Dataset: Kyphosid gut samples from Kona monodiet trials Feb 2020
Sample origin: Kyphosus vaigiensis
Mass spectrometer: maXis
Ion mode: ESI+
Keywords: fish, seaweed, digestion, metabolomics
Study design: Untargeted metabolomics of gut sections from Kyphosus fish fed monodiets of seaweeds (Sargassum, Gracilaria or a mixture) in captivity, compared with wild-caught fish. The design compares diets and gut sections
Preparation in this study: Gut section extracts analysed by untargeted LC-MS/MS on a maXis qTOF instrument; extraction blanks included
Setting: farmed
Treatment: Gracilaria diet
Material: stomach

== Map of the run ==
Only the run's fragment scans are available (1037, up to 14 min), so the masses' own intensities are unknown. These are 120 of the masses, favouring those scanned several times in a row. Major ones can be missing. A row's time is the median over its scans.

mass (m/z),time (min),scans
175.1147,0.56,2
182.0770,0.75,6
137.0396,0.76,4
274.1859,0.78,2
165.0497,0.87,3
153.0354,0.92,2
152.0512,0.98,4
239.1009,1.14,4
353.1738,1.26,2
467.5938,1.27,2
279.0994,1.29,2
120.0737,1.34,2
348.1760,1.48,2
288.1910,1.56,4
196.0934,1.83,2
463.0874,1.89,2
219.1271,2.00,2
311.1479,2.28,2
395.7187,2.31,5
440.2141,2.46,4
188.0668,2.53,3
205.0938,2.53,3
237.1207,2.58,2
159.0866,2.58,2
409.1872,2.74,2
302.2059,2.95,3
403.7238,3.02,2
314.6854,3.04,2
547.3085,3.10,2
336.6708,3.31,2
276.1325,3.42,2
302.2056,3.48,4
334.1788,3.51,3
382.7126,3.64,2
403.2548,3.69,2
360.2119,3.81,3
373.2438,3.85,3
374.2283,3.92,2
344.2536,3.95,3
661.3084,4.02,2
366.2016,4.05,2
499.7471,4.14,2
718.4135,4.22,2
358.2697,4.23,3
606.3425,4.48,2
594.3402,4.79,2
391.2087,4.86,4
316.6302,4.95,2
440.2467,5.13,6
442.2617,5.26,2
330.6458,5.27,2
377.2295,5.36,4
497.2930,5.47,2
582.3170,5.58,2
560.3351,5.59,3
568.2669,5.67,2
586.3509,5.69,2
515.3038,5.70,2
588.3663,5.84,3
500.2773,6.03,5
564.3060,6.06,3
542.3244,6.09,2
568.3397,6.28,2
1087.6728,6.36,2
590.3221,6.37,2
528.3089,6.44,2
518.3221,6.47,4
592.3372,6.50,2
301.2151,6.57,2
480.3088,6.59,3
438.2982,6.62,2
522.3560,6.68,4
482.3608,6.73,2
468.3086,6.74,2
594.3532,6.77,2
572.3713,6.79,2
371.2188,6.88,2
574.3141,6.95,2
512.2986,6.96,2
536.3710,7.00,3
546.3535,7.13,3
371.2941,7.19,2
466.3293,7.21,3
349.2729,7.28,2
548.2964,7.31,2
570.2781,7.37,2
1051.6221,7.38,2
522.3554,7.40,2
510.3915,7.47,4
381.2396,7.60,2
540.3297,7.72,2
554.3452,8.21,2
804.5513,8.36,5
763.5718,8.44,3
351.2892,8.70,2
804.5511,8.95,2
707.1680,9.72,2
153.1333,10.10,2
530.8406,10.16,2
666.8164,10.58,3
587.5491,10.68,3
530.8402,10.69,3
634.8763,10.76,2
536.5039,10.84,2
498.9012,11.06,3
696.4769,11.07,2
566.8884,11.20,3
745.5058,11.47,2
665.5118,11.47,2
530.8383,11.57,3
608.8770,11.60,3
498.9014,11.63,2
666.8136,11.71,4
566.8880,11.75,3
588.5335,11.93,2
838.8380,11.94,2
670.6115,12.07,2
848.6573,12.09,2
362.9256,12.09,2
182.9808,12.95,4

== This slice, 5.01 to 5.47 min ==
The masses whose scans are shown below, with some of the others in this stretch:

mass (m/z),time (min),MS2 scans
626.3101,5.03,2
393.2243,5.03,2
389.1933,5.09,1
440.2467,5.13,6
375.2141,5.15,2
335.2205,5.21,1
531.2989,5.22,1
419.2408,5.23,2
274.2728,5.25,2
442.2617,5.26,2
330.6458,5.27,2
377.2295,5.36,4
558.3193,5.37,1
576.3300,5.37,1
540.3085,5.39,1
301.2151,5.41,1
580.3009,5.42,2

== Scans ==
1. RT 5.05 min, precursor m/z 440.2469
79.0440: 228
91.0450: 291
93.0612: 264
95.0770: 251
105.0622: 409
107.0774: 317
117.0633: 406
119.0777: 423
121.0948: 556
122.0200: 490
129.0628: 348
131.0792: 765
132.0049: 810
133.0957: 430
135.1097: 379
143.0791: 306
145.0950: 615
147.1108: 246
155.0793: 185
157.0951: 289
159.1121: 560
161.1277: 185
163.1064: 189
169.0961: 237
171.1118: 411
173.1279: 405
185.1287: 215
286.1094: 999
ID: The ion is C23H38NO5S+. A better scan would help confirm this.

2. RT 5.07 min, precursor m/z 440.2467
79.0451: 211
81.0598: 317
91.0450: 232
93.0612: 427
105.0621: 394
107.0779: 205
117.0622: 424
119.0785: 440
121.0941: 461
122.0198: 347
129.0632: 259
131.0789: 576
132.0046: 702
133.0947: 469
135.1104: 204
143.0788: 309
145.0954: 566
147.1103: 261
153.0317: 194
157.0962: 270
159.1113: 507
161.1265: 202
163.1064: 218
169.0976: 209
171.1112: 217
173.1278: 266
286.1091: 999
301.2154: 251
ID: The ion is C23H38NO5S+. A better scan would help confirm this.

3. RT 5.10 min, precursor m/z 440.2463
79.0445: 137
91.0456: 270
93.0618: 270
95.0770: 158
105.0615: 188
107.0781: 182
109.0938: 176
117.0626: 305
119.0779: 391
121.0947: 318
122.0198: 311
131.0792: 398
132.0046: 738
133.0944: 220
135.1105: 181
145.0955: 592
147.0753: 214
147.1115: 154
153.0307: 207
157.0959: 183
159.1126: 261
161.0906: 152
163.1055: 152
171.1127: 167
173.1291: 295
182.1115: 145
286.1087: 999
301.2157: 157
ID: The ion is C23H38NO5S+. A better scan would help confirm this.

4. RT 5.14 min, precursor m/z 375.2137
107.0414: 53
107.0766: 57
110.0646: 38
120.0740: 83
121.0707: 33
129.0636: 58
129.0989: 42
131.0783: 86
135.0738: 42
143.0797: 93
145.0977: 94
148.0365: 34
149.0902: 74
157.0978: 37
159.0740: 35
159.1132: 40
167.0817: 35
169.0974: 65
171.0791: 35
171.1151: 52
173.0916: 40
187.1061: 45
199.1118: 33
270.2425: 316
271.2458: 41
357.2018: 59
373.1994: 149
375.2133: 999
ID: The ion is C20H32NaO5+. A better scan would help confirm this.

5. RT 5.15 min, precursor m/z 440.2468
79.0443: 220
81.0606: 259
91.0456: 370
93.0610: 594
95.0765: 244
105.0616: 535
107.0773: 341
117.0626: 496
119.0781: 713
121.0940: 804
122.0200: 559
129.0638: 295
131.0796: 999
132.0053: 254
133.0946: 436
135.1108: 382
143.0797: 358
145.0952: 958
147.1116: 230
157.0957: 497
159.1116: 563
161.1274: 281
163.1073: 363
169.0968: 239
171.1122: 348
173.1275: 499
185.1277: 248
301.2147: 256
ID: The ion is C23H38NO5S+. A better scan would help confirm this.

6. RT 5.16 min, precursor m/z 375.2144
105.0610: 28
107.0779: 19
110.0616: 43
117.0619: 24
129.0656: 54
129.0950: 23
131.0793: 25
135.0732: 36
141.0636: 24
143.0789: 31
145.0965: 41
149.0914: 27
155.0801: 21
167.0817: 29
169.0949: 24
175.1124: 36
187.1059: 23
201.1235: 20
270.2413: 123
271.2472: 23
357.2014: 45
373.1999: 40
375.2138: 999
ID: The ion is C20H32NaO5+. A better scan would help confirm this.

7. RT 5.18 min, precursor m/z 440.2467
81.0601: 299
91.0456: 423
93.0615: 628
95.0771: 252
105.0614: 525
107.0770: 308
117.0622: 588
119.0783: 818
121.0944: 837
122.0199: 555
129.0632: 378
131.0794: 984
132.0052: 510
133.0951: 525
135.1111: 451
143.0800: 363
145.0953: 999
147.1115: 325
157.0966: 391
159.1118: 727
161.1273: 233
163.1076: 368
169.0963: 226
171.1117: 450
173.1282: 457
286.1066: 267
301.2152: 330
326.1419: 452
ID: The ion is C23H38NO5S+. A better scan would help confirm this.

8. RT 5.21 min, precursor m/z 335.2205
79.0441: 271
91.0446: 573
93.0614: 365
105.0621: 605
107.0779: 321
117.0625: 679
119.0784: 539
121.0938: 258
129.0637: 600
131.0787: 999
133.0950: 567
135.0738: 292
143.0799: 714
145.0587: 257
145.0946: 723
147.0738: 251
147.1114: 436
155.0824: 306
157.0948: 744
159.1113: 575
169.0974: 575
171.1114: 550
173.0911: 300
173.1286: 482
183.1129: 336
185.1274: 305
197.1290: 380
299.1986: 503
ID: Losses from the precursor: 2 H2O to 299.1986. Low-mass fragments fit 171.1114 C8H15N2O2+.

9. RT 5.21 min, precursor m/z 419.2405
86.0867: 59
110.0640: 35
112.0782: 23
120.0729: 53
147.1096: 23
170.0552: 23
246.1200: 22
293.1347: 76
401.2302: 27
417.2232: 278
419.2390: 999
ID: Ion formula probably C22H36NaO6+.

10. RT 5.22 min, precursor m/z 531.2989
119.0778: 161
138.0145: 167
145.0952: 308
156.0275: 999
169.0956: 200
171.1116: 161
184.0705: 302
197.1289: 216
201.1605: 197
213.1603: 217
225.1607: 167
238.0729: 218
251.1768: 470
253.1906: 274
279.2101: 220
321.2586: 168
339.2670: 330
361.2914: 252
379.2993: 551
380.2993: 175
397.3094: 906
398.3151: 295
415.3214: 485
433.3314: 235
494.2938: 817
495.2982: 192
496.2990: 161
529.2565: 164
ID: Low-mass fragments fit 171.1116 C8H15N2O2+.

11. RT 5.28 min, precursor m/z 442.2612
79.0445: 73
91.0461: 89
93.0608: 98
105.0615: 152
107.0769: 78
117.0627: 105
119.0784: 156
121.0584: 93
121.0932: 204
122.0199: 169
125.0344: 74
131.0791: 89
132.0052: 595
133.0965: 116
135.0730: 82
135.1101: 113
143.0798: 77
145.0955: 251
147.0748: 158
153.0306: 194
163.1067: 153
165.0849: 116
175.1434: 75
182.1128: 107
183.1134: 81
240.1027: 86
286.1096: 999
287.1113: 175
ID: Low-mass fragments fit 163.1067 C6H15N2O3+, 133.0965 C5H13N2O2+.

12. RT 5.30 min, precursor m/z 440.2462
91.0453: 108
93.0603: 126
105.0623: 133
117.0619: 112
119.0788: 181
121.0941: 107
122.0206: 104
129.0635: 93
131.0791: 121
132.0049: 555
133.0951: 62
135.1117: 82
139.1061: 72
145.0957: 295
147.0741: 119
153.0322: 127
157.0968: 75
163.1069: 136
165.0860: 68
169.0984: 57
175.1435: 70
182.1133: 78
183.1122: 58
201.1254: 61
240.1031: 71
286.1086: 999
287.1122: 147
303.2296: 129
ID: Ion C23H38NO5S+, likely [M+H]+ of C23H37NO5S; structure open. A better scan would help confirm this.
Peak formulas, by exact mass: m/z 201.1254 C14H17O+; m/z 240.1031 C12H18NO2S+; m/z 286.1086 C13H20NO4S+ (C10H18O lost); m/z 303.2296 C20H31O2+ (C3H7NO3S lost)
Possible structures (probability): LTE4, CCCCCC=CCC=CC=CC=CC(SCC(N)C(=O)O)C(O)CCCC(=O)O as [M+H]+ (6%); 14,15-LTE4 (LMFA03020033), CCCCCC(O)C(C=CC=CC=CCC=CCCCC(=O)O)SCC(N)C(=O)O as [M+H]+ (5%); eLTB3, CCCCCC=CCC(O)CC=CC=CC(SCC(N)C(=O)O)C(O)CCCC(=O)O as [M+H-H2O]+ (3%); other (86%)

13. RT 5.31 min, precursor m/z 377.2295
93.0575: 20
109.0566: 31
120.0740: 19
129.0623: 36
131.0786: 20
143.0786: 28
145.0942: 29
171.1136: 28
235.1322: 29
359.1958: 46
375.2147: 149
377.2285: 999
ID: The ion is C20H34NaO5+. A better scan would help confirm this.

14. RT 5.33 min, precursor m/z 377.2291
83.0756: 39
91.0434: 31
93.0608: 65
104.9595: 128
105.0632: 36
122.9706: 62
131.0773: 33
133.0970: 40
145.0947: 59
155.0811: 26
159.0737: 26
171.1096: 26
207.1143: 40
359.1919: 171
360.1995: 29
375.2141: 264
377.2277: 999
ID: Ion formula probably C20H34NaO5+. A better scan would help confirm this.

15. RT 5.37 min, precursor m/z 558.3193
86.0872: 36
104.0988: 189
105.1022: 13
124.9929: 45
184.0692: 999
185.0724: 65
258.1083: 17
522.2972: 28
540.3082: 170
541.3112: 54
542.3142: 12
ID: The ion is C28H49NO8P+. A better scan would help confirm this.

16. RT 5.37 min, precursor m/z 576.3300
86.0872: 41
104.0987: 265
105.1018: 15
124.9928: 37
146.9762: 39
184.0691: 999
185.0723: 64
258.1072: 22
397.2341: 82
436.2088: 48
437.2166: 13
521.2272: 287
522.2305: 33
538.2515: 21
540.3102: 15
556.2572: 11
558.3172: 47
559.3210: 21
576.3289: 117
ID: Ion formula probably C28H51NO9P+.

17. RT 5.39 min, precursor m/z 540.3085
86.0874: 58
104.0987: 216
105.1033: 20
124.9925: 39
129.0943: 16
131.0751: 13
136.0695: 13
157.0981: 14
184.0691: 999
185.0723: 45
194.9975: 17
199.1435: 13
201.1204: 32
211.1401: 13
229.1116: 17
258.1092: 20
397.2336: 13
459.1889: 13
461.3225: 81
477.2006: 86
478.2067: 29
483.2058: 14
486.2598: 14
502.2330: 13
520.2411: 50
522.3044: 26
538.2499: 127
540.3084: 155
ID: Ion formula probably C28H47NO7P+.

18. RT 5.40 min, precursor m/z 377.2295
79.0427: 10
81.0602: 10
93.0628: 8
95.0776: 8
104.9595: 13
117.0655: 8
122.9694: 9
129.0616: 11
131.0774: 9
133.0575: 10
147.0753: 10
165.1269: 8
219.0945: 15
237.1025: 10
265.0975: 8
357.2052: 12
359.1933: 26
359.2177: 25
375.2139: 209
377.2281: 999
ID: The ion is C20H34NaO5+. A better scan would help confirm this.

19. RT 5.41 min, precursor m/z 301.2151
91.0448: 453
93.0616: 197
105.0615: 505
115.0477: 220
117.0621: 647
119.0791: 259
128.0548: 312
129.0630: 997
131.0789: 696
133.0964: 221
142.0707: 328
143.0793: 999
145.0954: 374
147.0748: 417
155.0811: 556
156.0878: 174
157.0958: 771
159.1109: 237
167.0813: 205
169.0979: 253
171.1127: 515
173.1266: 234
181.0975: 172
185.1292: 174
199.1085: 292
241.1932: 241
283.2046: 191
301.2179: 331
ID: Ion formula probably C20H29O2+. Much of the strong signal is not assigned to this ion.

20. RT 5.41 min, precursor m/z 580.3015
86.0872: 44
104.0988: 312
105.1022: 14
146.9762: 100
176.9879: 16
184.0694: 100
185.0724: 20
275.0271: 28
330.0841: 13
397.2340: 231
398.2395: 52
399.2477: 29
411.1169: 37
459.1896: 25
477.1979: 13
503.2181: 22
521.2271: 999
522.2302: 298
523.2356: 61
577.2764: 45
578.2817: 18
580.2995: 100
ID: The ion is C28H48NNaO8P+.

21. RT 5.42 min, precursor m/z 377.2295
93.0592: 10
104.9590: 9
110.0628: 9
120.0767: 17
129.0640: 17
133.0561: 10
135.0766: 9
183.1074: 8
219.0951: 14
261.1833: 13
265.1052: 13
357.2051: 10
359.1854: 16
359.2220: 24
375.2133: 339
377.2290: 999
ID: The ion is C20H34NaO5+. A better scan would help confirm this.

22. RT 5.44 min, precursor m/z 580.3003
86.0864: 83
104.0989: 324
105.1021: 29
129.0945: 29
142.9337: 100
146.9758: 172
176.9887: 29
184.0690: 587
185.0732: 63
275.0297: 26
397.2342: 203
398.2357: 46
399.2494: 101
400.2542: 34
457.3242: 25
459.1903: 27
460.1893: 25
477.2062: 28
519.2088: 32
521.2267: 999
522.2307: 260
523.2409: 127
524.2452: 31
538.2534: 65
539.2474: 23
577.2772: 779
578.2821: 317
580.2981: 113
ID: The ion is C28H48NNaO8P+. A better scan would help confirm this.

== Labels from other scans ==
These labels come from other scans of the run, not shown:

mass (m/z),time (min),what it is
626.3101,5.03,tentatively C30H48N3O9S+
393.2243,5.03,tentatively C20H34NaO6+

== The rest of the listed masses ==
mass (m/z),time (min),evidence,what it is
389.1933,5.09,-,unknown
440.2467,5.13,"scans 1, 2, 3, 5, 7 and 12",probably C23H37NO5S [M+H]+
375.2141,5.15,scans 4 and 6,probably C20H32NaO5+
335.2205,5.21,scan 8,unknown
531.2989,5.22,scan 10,unknown
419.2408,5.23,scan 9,tentatively C22H36NaO6+
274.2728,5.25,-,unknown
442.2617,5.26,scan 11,unknown
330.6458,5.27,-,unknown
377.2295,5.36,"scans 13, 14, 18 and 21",probably C20H34NaO5+
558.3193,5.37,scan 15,probably C28H49NO8P+
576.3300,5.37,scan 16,tentatively C28H51NO9P+
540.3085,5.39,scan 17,tentatively C28H47NO7P+
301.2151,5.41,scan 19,tentatively C20H29O2+ (the spectrum may be mixed)
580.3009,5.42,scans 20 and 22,probably C28H48NNaO8P+